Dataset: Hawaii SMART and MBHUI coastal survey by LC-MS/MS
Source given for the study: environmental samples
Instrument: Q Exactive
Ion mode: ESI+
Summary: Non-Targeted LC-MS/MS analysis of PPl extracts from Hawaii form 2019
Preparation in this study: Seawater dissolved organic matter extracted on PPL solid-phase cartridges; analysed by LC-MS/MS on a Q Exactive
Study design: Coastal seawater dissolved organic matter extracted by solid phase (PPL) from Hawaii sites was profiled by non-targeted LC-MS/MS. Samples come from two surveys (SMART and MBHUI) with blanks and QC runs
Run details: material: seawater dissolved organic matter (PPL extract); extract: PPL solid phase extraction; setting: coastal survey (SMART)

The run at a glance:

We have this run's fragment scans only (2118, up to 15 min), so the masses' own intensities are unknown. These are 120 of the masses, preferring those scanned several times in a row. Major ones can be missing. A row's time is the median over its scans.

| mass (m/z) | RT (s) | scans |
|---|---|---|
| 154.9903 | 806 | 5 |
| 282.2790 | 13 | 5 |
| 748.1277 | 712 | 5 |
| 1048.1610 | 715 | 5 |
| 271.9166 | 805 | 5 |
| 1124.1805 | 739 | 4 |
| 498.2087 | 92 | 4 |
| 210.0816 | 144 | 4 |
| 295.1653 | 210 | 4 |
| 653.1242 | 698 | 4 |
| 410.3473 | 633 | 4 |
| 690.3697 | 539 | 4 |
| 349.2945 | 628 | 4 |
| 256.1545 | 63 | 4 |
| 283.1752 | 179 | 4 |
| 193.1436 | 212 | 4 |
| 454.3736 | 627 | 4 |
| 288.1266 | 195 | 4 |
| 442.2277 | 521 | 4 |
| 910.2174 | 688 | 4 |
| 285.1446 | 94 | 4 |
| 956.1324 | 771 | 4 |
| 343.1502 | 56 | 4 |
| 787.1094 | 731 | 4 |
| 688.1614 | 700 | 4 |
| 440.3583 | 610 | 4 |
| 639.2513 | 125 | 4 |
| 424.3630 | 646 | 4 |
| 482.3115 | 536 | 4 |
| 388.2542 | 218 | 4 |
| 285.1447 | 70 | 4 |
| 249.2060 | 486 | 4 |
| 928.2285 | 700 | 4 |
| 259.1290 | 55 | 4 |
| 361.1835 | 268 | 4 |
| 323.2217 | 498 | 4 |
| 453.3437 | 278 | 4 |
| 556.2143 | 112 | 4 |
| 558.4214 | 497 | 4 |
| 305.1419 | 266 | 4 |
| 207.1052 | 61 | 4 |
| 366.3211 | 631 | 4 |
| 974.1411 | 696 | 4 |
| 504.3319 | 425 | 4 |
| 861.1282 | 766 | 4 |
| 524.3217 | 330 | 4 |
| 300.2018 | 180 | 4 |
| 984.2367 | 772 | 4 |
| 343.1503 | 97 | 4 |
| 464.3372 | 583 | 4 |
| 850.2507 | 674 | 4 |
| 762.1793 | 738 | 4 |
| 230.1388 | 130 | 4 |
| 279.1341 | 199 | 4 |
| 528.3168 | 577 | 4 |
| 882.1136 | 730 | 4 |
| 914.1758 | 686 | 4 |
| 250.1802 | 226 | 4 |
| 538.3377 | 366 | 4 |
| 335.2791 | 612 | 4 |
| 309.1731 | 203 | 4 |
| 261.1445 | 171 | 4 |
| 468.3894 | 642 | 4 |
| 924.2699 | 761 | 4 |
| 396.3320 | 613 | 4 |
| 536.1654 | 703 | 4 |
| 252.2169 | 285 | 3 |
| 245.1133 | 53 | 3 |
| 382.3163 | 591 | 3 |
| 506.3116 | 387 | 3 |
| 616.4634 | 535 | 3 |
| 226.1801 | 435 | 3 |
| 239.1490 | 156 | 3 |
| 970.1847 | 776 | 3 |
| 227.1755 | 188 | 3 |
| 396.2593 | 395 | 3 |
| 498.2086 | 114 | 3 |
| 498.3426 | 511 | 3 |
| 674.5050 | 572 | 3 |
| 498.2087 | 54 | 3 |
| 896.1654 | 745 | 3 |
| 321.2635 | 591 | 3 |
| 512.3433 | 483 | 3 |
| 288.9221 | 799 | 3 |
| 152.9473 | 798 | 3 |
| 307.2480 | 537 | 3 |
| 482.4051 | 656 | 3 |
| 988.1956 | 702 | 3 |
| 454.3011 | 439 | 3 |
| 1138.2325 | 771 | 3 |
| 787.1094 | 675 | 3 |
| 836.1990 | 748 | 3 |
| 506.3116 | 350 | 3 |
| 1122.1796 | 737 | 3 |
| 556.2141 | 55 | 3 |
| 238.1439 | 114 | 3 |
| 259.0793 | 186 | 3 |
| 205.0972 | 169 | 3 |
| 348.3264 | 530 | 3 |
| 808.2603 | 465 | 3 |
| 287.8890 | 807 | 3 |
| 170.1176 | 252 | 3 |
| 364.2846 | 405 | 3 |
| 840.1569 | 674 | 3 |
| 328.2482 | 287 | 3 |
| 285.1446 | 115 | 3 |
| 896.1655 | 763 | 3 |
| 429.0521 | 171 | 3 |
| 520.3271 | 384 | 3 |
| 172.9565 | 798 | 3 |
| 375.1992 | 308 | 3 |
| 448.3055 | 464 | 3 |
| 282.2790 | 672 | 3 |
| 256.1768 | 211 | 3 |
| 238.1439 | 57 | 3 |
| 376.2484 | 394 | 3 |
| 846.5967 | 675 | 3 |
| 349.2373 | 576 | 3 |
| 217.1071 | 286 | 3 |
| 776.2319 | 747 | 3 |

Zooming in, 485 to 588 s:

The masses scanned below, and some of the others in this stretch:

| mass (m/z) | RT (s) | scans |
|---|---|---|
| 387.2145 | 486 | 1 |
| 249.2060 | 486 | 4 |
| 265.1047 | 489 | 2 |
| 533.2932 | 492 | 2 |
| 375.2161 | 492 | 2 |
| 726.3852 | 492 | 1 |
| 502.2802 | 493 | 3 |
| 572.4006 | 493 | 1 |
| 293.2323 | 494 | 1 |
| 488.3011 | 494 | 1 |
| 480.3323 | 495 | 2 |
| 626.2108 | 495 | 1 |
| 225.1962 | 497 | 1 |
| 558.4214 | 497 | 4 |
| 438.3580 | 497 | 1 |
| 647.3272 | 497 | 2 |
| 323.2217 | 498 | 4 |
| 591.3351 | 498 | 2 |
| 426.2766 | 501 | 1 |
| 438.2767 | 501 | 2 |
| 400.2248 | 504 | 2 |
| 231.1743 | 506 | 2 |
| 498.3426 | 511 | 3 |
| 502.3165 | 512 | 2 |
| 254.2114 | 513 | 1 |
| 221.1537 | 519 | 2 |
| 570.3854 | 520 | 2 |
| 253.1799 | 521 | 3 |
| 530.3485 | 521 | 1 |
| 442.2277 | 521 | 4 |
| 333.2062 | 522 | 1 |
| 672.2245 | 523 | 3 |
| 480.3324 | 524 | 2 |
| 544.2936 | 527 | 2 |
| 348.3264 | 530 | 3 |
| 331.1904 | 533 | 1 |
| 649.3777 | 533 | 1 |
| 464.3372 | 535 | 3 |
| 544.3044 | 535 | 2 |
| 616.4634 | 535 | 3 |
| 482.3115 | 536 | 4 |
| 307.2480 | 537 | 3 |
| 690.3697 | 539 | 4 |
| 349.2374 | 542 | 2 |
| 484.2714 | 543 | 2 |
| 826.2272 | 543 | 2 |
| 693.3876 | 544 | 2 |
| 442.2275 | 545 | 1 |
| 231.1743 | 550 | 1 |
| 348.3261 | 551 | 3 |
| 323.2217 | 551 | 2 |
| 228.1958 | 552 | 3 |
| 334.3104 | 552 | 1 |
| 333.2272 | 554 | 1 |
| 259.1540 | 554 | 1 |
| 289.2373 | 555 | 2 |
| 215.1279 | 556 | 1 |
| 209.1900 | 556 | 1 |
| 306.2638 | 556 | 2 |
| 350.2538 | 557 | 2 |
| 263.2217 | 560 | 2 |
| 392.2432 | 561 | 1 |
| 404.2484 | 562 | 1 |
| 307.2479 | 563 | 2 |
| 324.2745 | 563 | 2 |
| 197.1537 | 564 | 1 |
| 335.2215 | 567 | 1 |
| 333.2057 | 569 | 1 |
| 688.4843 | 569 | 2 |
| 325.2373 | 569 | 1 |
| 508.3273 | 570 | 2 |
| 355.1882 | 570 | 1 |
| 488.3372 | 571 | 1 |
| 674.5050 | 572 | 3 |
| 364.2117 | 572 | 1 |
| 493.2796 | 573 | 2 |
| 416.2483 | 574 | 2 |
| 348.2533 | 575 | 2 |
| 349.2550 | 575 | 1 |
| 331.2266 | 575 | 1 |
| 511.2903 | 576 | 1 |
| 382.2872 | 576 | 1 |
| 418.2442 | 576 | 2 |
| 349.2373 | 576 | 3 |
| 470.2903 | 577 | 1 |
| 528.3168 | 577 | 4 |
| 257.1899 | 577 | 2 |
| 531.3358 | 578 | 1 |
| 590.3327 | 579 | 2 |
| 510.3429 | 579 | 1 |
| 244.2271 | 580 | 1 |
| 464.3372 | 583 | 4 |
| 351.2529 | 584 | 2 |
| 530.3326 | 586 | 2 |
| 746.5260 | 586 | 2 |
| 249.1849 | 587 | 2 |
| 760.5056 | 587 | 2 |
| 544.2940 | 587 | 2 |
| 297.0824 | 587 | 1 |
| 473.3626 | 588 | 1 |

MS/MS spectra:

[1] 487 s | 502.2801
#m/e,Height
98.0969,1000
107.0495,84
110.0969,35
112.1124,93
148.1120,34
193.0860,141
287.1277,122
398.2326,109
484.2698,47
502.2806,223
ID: Composition C28H40NO7+; not identified further.
Peak formulas, by exact mass:
- 502.2806: precursor
- 484.2698: C28H38NO6+
- 398.2326: C24H32NO4+
- 287.1277: C17H19O4+
- 193.0860: C11H13O3+
- 112.1124: C7H14N+
- 107.0495: C7H7O+
- 98.0969: C6H12N+

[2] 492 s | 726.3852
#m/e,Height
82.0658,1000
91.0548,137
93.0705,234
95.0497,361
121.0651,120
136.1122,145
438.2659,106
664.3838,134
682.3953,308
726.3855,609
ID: Mass differences fit CO2 to 682.3953. Tentative formulas, best first: C40H56NO11+ 0.57. Top candidate: [M+H]+ of C40H55NO11. Assuming C40H56NO11+: assigned product ions: 682.3953 C39H56NO9+, 438.2659 C27H36NO4+, 136.1122 C9H14N+, 121.0651 C8H9O+, 95.0497 C6H7O+, 93.0705 C7H9+, 91.0548 C7H7+, 82.0658 C5H8N+. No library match.

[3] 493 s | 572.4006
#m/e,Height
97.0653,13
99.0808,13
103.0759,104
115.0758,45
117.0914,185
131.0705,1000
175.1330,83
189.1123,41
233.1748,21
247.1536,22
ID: Likely formula C27H54O11 ([M+NH4]+, ion C27H58NO11+). Likely class: Organooxygen compounds.
Peak formulas, by exact mass:
- 189.1123: C9H17O4+
- 175.1330: C9H19O3+
- 131.0705: C6H11O3+
- 117.0914: C6H13O2+
- 115.0758: C6H11O2+
- 103.0759: C5H11O2+
Chance of each structure for C27H54O11 [M+NH4]+:
- 0.21 CC(O)COC(C)COC(C)COC(C)COC(C)COC(C)COC(C)COC(C)COC(C)C(=O)O (in silico)
- 0.06 CC(O)COC(C)COC(C)COC(C)C(=O)OC(C)COC(C)COC(C)COC(C)COC(C)CO
- 0.04 CC(O)COC(C)COC(C)COC(C)COC(C)COC(C)COC(C)COC(C)COCCC(=O)O
- 0.69 none of these

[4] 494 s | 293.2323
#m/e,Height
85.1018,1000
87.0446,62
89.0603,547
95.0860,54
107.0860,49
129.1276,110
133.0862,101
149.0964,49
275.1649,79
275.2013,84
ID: Likely formula C15H32O5 ([M+H]+, ion C15H33O5+). Likely class: Organooxygen compounds.
Peak formulas, by exact mass:
- 149.0964: C10H13O+
- 133.0862: C6H13O3+
- 129.1276: C8H17O+
- 107.0860: C8H11+
- 95.0860: C7H11+
- 89.0603: C4H9O2+
- 87.0446: C4H7O2+
- 85.1018: C6H13+

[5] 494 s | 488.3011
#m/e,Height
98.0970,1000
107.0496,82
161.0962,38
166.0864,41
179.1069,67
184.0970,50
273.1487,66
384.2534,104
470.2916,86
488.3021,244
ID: Composition C28H42NO6+; not identified further.
Peak formulas, by exact mass:
- 488.3021: precursor
- 470.2916: C28H40NO5+
- 384.2534: C24H34NO3+
- 273.1487: C17H21O3+
- 184.0970: C9H14NO3+
- 179.1069: C11H15O2+
- 166.0864: C9H12NO2+
- 107.0496: C7H7O+
- 98.0970: C6H12N+

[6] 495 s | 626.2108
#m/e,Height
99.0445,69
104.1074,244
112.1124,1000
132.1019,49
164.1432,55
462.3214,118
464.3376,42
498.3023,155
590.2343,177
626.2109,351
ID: Mass differences fit HCl to 590.2343. By mass alone: 164.1432 C11H18N+, 112.1124 C7H14N+, 104.1074 C5H14NO+, 99.0445 C5H7O2+. Often a marker: 104.1074 (choline); isomers are possible. No confident formula. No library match.

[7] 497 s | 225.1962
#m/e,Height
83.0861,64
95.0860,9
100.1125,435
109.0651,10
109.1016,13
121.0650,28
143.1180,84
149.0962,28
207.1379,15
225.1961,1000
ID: Best structure, with high confidence: Dicyclohexylurea, O=C(NC1CCCCC1)NC1CCCCC1 (C13H24N2O, [M+H]+). Likely class: Organic carbonic acids and derivatives.
Peak formulas, by exact mass:
- 225.1961: precursor
- 143.1180: C7H15N2O+ (*NC(=O)NC1CCCCC1)
- 121.0650: C8H9O+
- 100.1125: C6H14N+ (*NC1CCCCC1)
- 83.0861: C6H11+ (*C1CCCCC1)
Chance of each structure for C13H24N2O [M+H]+:
- 0.95 Dicyclohexylurea, O=C(NC1CCCCC1)NC1CCCCC1
- 0.05 none of these

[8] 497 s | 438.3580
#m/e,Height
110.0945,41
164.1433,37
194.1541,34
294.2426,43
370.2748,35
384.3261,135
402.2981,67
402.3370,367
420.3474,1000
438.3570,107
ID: Likely formula C26H47NO4 ([M+H]+, ion C26H48NO4+).
Peak formulas, by exact mass:
- 438.3570: precursor
- 420.3474: C26H46NO3+
- 402.3370: C26H44NO2+
- 384.3261: C26H42NO+
- 294.2426: C18H32NO2+
Chance of each structure for C26H47NO4 [M+H]+:
- 0.10 CCCCCC(O)C=CC=C(CCCO)CCCCC1NC(C)CCCC1CC(=O)O (in silico)
- 0.03 CCCCCC(O)C=CC=C(CCCCC1NC(C)CCCC1CC=O)CC(O)CO (in silico)
- 0.87 none of these

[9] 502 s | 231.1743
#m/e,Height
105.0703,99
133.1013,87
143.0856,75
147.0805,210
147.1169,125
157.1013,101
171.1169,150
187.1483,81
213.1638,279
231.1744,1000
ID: Composition C16H23O+; not identified further.
Peak formulas, by exact mass:
- 231.1744: precursor
- 213.1638: C16H21+
- 187.1483: C14H19+
- 171.1169: C13H15+
- 157.1013: C12H13+
- 147.1169: C11H15+
- 147.0805: C10H11O+
- 143.0856: C11H11+
- 133.1013: C10H13+
- 105.0703: C8H9+

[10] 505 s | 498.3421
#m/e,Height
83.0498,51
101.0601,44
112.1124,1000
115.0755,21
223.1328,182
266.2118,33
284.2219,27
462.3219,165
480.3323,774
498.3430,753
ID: Likely formula C27H47NO7 ([M+H]+, ion C27H48NO7+). Likely class: Steroids and steroid derivatives.
Peak formulas, by exact mass:
- 498.3430: precursor
- 480.3323: C27H46NO6+
- 462.3219: C27H44NO5+
- 223.1328: C13H19O3+
- 112.1124: C7H14N+
- 101.0601: C5H9O2+
- 83.0498: C5H7O+

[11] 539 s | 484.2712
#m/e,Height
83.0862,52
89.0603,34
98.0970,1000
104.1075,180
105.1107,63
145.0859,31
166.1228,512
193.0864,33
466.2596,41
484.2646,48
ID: Tentative formulas, best first: C28H38NO6+ 0.50; C25H42NO6S+ 0.24. Assuming C28H38NO6+: fragment formulas: 466.2596 C28H36NO5+, 166.1228 C10H16NO+, 104.1075 C5H14NO+, 98.0970 C6H12N+, 83.0862 C6H11+. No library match.

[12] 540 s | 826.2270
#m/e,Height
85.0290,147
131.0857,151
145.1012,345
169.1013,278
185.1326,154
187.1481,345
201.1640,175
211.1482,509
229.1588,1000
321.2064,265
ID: By mass alone: 169.1013 C13H13+, 145.1012 C11H13+, 131.0857 C10H11+, 85.0290 C4H5O2+. No confident formula. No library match.

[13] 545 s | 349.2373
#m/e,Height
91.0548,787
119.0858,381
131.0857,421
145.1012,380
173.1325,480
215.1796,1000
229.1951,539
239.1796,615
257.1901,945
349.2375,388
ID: Composition C21H33O4+; not identified further.
Peak formulas, by exact mass:
- 349.2375: precursor
- 257.1901: C18H25O+
- 239.1796: C18H23+
- 229.1951: C17H25+
- 215.1796: C16H23+
- 173.1325: C13H17+
- 145.1012: C11H13+
- 131.0857: C10H11+
- 119.0858: C9H11+
- 91.0548: C7H7+

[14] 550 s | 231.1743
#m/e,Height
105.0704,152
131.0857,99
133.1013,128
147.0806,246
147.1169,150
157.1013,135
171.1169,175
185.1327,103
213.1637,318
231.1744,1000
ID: Composition C16H23O+; not identified further.
Peak formulas, by exact mass:
- 231.1744: precursor
- 213.1637: C16H21+
- 185.1327: C14H17+
- 171.1169: C13H15+
- 157.1013: C12H13+
- 147.1169: C11H15+
- 147.0806: C10H11O+
- 133.1013: C10H13+
- 131.0857: C10H11+
- 105.0704: C8H9+

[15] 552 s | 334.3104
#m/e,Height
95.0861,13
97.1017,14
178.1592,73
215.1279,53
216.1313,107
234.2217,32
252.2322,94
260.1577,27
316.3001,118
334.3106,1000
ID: Composition C22H40NO+; not identified further.
Peak formulas, by exact mass:
- 334.3106: precursor
- 316.3001: C22H38N+
- 252.2322: C16H30NO+
- 234.2217: C16H28N+
- 178.1592: C12H20N+
- 97.1017: C7H13+
- 95.0861: C7H11+

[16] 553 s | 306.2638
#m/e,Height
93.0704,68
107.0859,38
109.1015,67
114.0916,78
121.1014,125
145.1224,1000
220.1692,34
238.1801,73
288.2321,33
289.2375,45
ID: Ion formula probably C16H36NO4+. This ion alone may not settle the call.
Peak formulas, by exact mass:
- 289.2375: C16H33O4+
- 145.1224: C8H17O2+
- 121.1014: C9H13+
- 114.0916: C6H12NO+
- 109.1015: C8H13+
- 93.0704: C7H9+

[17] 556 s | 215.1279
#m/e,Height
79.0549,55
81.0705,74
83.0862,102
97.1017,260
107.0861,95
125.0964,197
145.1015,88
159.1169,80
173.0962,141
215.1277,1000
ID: Composition C11H19O4+; not identified further.
Peak formulas, by exact mass:
- 215.1277: precursor
- 125.0964: C8H13O+
- 107.0861: C8H11+
- 97.1017: C7H13+
- 83.0862: C6H11+
- 81.0705: C6H9+
- 79.0549: C6H7+

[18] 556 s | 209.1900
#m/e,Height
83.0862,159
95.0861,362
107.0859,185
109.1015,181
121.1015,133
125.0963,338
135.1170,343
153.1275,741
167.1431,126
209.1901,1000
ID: Composition C14H25O+; not identified further.
Peak formulas, by exact mass:
- 209.1901: precursor
- 167.1431: C11H19O+
- 153.1275: C10H17O+
- 135.1170: C10H15+
- 125.0963: C8H13O+
- 121.1015: C9H13+
- 109.1015: C8H13+
- 107.0859: C8H11+
- 95.0861: C7H11+
- 83.0862: C6H11+

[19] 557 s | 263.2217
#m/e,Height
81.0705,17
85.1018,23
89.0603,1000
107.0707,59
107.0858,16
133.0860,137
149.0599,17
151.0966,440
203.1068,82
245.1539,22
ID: Likely formula C14H30O4 ([M+H]+, ion C14H31O4+).
Peak formulas, by exact mass:
- 151.0966: C6H15O4+
- 107.0707: C4H11O3+
Chance of each structure for C14H30O4 [M+H]+:
- 0.14 2-[2-(2-octoxyethoxy)ethoxy]ethanol, CCCCCCCCOCCOCCOCCO
- 0.86 none of these

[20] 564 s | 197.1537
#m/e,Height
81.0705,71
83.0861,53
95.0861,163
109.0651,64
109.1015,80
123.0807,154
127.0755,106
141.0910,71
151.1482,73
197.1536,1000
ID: Composition C12H21O2+; not identified further.
Peak formulas, by exact mass:
- 197.1536: precursor
- 151.1482: C11H19+
- 141.0910: C8H13O2+
- 127.0755: C7H11O2+
- 123.0807: C8H11O+
- 109.1015: C8H13+
- 109.0651: C7H9O+
- 95.0861: C7H11+
- 83.0861: C6H11+
- 81.0705: C6H9+

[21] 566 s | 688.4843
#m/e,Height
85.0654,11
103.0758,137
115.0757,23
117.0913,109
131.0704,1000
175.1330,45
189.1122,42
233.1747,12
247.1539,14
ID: Likely formula C33H66O13 ([M+NH4]+, ion C33H70NO13+).
Peak formulas, by exact mass:
- 189.1122: C9H17O4+
- 175.1330: C9H19O3+
- 131.0704: C6H11O3+
- 117.0913: C6H13O2+
- 103.0758: C5H11O2+
Chance of each structure for C33H66O13 [M+NH4]+:
- 0.12 CC(O)COC(C)COC(C)COC(C)COC(C)COC(C)COC(C)COC(C)COC(C)COC(C)COC(C)C(=O)O (in silico)
- 0.06 CC(O)COC(C)COC(C)COC(C)COC(C)COC(C)COC(C)COC(C)COC(C)COC(C)COCCC(=O)O
- 0.82 none of these

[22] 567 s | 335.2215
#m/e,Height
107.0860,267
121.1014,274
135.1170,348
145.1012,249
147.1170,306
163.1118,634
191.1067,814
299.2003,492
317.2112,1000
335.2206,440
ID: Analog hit: FA 18:2;O3 | [M+H-2H2O]+ | delta +42.0106 | +C2H2O. That gives C20H31O4+. Treat the relationship as a lead only.
Peak formulas, by exact mass:
- 335.2206: precursor
- 317.2112: C20H29O3+
- 299.2003: C20H27O2+
- 191.1067: C12H15O2+
- 163.1118: C11H15O+
- 147.1170: C11H15+
- 145.1012: C11H13+
- 135.1170: C10H15+
- 121.1014: C9H13+
- 107.0860: C8H11+

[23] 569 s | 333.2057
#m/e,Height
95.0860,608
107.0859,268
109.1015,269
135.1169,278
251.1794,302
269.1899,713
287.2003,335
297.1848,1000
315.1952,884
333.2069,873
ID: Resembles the [M+H-H2O]+ spectrum of alprostadil (CCCCCC(O)C=CC1C(O)CC(=O)C1CCCCCCC(=O)O, m/z 337.2373); the precursor differs by -H4. Ion formula C20H29O4+. Treat the relationship as a lead only.
Peak formulas, by exact mass:
- 333.2069: precursor
- 297.1848: C20H25O2+
- 287.2003: C19H27O2+
- 269.1899: C19H25O+
- 251.1794: C19H23+
- 135.1169: C10H15+
- 109.1015: C8H13+
- 107.0859: C8H11+
- 95.0860: C7H11+

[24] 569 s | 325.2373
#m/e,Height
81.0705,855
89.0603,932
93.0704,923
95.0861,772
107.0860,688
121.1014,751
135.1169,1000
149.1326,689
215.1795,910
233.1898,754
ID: Probably MG 16:3, C19H32O4, as [M+H]+.
Peak formulas, by exact mass:
- 233.1898: C16H25O+
- 215.1795: C16H23+
- 149.1326: C11H17+
- 135.1169: C10H15+
- 121.1014: C9H13+
- 107.0860: C8H11+
- 95.0861: C7H11+
- 93.0704: C7H9+
- 81.0705: C6H9+

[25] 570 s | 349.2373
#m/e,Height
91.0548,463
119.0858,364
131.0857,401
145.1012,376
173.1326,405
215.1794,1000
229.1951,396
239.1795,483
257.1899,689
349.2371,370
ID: Composition C21H33O4+; not identified further.
Peak formulas, by exact mass:
- 349.2371: precursor
- 257.1899: C18H25O+
- 239.1795: C18H23+
- 229.1951: C17H25+
- 215.1794: C16H23+
- 173.1326: C13H17+
- 145.1012: C11H13+
- 131.0857: C10H11+
- 119.0858: C9H11+
- 91.0548: C7H7+

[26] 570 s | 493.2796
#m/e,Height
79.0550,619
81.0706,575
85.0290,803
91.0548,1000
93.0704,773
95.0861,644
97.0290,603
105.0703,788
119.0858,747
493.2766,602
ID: By mass alone: 119.0858 C9H11+, 105.0703 C8H9+, 97.0290 C5H5O2+, 95.0861 C7H11+, 93.0704 C7H9+, 91.0548 C7H7+, 85.0290 C4H5O2+, 81.0706 C6H9+, 79.0550 C6H7+. Often a marker: 91.0548 (benzyl or tropylium); isomers are possible. No confident formula. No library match.

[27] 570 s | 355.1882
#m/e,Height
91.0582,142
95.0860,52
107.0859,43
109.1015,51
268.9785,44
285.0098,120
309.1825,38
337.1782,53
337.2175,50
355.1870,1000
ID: Likely formula C20H28O4 ([M+Na]+, ion C20H28NaO4+).
Peak formulas, by exact mass:
- 355.1870: precursor
- 337.1782: C20H26NaO3+
- 309.1825: C19H26NaO2+
- 109.1015: C8H13+
- 107.0859: C8H11+
- 95.0860: C7H11+

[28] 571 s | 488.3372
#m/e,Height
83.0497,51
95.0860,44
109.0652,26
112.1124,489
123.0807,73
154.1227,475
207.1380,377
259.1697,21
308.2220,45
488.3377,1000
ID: Ion formula probably C29H46NO5+.
Peak formulas, by exact mass:
- 488.3377: precursor
- 308.2220: C18H30NO3+
- 259.1697: C17H23O2+
- 207.1380: C13H19O2+
- 154.1227: C9H16NO+
- 123.0807: C8H11O+
- 112.1124: C7H14N+
- 109.0652: C7H9O+
- 95.0860: C7H11+
- 83.0497: C5H7O+

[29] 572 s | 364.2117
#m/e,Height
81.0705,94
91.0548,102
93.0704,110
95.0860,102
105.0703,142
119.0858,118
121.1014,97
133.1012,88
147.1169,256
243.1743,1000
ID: Composition C20H30NO5+; not identified further.
Peak formulas, by exact mass:
- 243.1743: C17H23O+
- 147.1169: C11H15+
- 133.1012: C10H13+
- 121.1014: C9H13+
- 119.0858: C9H11+
- 105.0703: C8H9+
- 95.0860: C7H11+
- 93.0704: C7H9+
- 91.0548: C7H7+
- 81.0705: C6H9+

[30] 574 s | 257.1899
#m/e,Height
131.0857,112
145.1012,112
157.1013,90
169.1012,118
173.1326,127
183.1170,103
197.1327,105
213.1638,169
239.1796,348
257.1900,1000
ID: Composition C18H25O+; not identified further.
Peak formulas, by exact mass:
- 257.1900: precursor
- 239.1796: C18H23+
- 213.1638: C16H21+
- 197.1327: C15H17+
- 183.1170: C14H15+
- 173.1326: C13H17+
- 169.1012: C13H13+
- 157.1013: C12H13+
- 145.1012: C11H13+
- 131.0857: C10H11+

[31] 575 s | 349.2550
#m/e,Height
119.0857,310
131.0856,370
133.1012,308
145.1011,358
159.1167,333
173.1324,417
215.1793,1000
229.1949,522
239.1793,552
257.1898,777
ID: By mass alone: 173.1324 C13H17+, 159.1167 C12H15+, 145.1011 C11H13+, 133.1012 C10H13+, 131.0856 C10H11+, 119.0857 C9H11+. Tentative formulas, best first: C22H37OS+ 0.41. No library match.

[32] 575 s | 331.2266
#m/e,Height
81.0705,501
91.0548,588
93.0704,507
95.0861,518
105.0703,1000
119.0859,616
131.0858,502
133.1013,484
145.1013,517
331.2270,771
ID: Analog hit: *OCC1CO1 with * = one 20:4 acyl chain | [M+H]+ | delta -30.0470 | -C2H6. So [M+H]+ of C21H30O3. The link is tentative.
Peak formulas, by exact mass:
- 331.2270: precursor
- 145.1013: C11H13+
- 133.1013: C10H13+
- 131.0858: C10H11+
- 119.0859: C9H11+
- 105.0703: C8H9+
- 95.0861: C7H11+
- 93.0704: C7H9+
- 91.0548: C7H7+
- 81.0705: C6H9+

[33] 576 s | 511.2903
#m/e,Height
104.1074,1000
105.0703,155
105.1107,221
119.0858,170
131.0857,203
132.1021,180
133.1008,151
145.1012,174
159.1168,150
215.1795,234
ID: Composition C27H43O9+; not identified further. This ion alone may not settle the call.
Peak formulas, by exact mass:
- 215.1795: C16H23+
- 159.1168: C12H15+
- 145.1012: C11H13+
- 133.1008: C10H13+
- 131.0857: C10H11+
- 119.0858: C9H11+
- 105.0703: C8H9+

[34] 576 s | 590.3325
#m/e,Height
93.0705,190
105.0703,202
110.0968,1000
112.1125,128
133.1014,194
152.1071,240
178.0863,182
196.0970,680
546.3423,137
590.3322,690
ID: Level 4: C32H48NO9+.
Peak formulas, by exact mass:
- 590.3322: precursor
- 546.3423: C31H48NO7+
- 196.0970: C10H14NO3+
- 178.0863: C10H12NO2+
- 152.1071: C9H14NO+
- 133.1014: C10H13+
- 112.1125: C7H14N+
- 110.0968: C7H12N+
- 105.0703: C8H9+
- 93.0705: C7H9+

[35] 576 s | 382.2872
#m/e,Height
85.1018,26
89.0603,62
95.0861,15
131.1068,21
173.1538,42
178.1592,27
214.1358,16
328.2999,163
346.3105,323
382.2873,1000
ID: Mass differences fit HCl to 346.3105. By mass alone: 173.1538 C10H21O2+, 131.1068 C7H15O2+, 89.0603 C4H9O2+, 85.1018 C6H13+. Often a marker: 89.0603 (polyethylene glycol unit); isomers are possible. No confident formula. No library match.

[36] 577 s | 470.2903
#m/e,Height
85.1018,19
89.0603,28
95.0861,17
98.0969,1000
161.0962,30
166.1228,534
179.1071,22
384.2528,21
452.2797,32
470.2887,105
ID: Ion formula probably C28H40NO5+.
Peak formulas, by exact mass:
- 470.2887: precursor
- 166.1228: C10H16NO+
- 98.0969: C6H12N+

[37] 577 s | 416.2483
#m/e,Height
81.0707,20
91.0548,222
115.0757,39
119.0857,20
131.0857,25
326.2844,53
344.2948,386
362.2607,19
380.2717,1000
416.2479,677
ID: Mass differences fit HCl to 380.2717. By mass alone: 91.0548 C7H7+. Often a marker: 91.0548 (benzyl or tropylium); isomers are possible. No confident formula. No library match.

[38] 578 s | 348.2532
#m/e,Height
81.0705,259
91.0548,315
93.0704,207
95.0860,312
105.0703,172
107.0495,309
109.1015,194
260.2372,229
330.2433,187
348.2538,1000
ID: Elutes with scan 32, and the two masses fit one molecule, C21H30O3, as [M+H]+ there and [M+NH4]+ here. So this ion is probably C21H34NO3+.
Peak formulas, by exact mass:
- 348.2538: precursor
- 330.2433: C21H32NO2+
- 260.2372: C18H30N+
- 109.1015: C8H13+
- 107.0495: C7H7O+
- 105.0703: C8H9+
- 95.0860: C7H11+
- 93.0704: C7H9+
- 91.0548: C7H7+
- 81.0705: C6H9+

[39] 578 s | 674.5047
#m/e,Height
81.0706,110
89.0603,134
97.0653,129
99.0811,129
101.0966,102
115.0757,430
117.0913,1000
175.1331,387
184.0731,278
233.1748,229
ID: Likely PPG (11), CC(O)COC(C)COC(C)COC(C)COC(C)COC(C)COC(C)COC(C)COC(C)COC(C)COC(C)CO or a close isomer (C33H68O12, [M+NH4]+). Likely class: Organooxygen compounds.
Peak formulas, by exact mass:
- 233.1748: C12H25O4+
- 175.1331: C9H19O3+
- 117.0913: C6H13O2+
- 115.0757: C6H11O2+
- 101.0966: C6H13O+
- 99.0811: C6H11O+
- 97.0653: C6H9O+
- 89.0603: C4H9O2+
- 81.0706: C6H9+
Chance of each structure for C33H68O12 [M+NH4]+:
- 0.41 PPG (11), CC(O)COC(C)COC(C)COC(C)COC(C)COC(C)COC(C)COC(C)COC(C)COC(C)COC(C)CO
- 0.59 none of these

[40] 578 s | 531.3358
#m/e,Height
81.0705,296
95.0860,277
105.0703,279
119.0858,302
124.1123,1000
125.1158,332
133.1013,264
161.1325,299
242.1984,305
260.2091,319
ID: Composition C27H48NO9+; not identified further. What was isolated is the M+1 isotope of that ion.

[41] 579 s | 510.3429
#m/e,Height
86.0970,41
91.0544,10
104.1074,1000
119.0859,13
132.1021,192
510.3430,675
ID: Likely LDGCC 18:4, CCC=CCC=CCC=CCC=CCCCCC(=O)OCC(O)COC(OCC[N+](C)(C)C)C(=O)[O-] or a close isomer (C28H47NO7, [M+H]+). Likely class: Fatty Acyls.
Peak formulas, by exact mass:
- 510.3430: precursor
- 132.1021: C6H14NO2+
- 104.1074: C5H14NO+
- 86.0970: C5H12N+

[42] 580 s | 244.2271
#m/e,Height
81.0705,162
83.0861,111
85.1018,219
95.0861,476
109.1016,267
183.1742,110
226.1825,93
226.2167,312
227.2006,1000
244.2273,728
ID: [M+H]+ of C14H29NO2; a weak lead is N-lauroylethanolamine, CCCCCCCCCCCC(=O)NCCO or something close to it.
Peak formulas, by exact mass:
- 244.2273: precursor
- 227.2006: C14H27O2+
- 226.2167: C14H28NO+
- 183.1742: C12H23O+
- 109.1016: C8H13+
- 95.0861: C7H11+
- 85.1018: C6H13+
- 83.0861: C6H11+
- 81.0705: C6H9+

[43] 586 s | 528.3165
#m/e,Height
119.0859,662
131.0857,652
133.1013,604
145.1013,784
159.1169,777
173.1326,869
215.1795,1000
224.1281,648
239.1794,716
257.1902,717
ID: Ion formula probably C27H46NO9+.
Peak formulas, by exact mass:
- 257.1902: C18H25O+
- 239.1794: C18H23+
- 224.1281: C12H18NO3+
- 215.1795: C16H23+
- 173.1326: C13H17+
- 159.1169: C12H15+
- 145.1013: C11H13+
- 133.1013: C10H13+
- 131.0857: C10H11+
- 119.0859: C9H11+

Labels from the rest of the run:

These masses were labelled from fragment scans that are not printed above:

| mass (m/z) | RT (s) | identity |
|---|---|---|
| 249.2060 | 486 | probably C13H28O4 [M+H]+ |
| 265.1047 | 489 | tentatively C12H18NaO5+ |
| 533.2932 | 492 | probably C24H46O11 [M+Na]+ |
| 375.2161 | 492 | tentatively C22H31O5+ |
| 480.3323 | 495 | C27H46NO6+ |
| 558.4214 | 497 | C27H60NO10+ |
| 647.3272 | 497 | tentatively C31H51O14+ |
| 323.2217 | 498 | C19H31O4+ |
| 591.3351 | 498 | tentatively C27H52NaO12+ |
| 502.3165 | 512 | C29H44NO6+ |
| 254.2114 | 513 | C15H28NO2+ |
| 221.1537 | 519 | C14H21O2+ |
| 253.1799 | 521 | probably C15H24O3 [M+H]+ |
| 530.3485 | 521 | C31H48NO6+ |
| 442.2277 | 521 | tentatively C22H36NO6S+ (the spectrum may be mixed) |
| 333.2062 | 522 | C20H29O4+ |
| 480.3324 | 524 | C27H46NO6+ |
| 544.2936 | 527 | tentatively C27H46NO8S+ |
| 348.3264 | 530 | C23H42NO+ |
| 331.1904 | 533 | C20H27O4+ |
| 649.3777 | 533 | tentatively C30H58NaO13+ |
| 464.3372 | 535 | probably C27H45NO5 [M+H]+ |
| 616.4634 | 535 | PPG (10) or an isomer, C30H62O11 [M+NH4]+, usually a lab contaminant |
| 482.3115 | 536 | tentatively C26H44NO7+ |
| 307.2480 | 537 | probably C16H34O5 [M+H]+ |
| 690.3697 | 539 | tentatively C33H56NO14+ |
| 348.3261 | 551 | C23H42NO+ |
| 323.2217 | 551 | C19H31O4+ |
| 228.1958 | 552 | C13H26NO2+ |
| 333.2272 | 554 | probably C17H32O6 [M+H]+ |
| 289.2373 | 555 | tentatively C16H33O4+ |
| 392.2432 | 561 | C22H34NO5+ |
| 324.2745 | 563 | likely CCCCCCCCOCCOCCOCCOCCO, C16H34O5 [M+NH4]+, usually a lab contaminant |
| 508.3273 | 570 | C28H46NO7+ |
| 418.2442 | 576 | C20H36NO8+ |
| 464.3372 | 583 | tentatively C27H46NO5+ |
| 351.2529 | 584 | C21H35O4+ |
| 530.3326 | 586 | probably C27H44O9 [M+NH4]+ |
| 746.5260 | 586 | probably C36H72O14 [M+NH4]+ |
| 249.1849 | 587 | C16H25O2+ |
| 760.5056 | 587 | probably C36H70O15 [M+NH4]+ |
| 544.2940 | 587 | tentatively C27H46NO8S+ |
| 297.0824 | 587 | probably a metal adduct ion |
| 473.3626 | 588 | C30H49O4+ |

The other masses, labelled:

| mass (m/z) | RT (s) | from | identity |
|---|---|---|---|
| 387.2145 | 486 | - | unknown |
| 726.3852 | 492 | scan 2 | unknown |
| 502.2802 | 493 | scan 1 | C28H40NO7+ |
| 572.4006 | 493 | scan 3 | probably C27H54O11 [M+NH4]+ |
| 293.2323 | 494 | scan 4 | probably C15H32O5 [M+H]+ |
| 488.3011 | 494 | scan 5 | C28H42NO6+ |
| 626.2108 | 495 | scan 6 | unknown |
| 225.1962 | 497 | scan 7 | Dicyclohexylurea, C13H24N2O [M+H]+, usually a lab contaminant |
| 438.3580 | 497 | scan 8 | probably C26H47NO4 [M+H]+ |
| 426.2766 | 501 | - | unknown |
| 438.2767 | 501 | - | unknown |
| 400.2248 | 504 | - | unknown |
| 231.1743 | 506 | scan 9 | C16H23O+ |
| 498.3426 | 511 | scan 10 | probably C27H47NO7 [M+H]+ |
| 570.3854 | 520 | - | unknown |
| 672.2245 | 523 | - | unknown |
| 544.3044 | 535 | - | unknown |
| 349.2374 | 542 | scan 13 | C21H33O4+ |
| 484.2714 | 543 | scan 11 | unknown |
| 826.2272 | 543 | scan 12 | unknown |
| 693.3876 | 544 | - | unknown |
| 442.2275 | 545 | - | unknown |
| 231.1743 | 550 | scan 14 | C16H23O+ |
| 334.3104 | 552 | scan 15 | C22H40NO+ |
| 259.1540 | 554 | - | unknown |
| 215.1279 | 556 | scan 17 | C11H19O4+ |
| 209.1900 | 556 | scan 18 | C14H25O+ |
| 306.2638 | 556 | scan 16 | tentatively C16H36NO4+ |
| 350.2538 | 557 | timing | probably [M+NH4]+ of the molecule that gives 333.2272 (C17H32O6) |
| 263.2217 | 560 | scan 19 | probably C14H30O4 [M+H]+ |
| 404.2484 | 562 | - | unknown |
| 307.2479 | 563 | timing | probably [M+H]+ of the molecule that gives 324.2745 (likely CCCCCCCCOCCOCCOCCOCCO), usually a lab contaminant |
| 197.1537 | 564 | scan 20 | C12H21O2+ |
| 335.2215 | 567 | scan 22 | C20H31O4+ |
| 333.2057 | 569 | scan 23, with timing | probably [M+H]+ of the molecule that gives 355.1882 (C20H28O4) |
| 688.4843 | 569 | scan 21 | probably C33H66O13 [M+NH4]+ |
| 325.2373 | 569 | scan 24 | likely MG 16:3, C19H32O4 [M+H]+ |
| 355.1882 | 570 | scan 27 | probably C20H28O4 [M+Na]+ |
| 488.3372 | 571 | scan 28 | tentatively C29H46NO5+ |
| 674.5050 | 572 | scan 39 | likely PPG (11) or an isomer, C33H68O12 [M+NH4]+, usually a lab contaminant |
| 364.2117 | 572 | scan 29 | C20H30NO5+ |
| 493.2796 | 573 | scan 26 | unknown |
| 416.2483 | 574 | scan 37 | unknown |
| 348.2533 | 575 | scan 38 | C21H34NO3+ |
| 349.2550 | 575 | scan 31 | unknown |
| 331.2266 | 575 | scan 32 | probably C21H30O3 [M+H]+ |
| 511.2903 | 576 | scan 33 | probably C27H43O9+ |
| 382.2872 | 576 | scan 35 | unknown |
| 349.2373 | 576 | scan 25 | C21H33O4+ |
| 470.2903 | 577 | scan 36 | tentatively C28H40NO5+ |
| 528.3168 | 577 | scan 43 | tentatively C27H46NO9+ |
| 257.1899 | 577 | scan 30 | C18H25O+ |
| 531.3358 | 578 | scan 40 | perhaps an isotope peak of C27H48NO9+ |
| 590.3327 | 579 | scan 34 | C32H48NO9+ |
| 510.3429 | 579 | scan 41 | likely LDGCC 18:4 or an isomer, C28H47NO7 [M+H]+ |
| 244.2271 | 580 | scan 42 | tentatively N-lauroylethanolamine or an isomer, C14H29NO2 [M+H]+ |

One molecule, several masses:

- At 554 s, 2 masses probably come from one molecule, C17H32O6: 333.2272 [M+H]+ and 350.2538 [M+NH4]+.
- At 563 s, 2 masses probably come from one molecule, likely CCCCCCCCOCCOCCOCCOCCO (C16H34O5), usually a lab contaminant: 324.2745 [M+NH4]+ and 307.2479 [M+H]+.
- At 570 s, 2 masses probably come from one molecule, C20H28O4: 355.1882 [M+Na]+ and 333.2057 [M+H]+.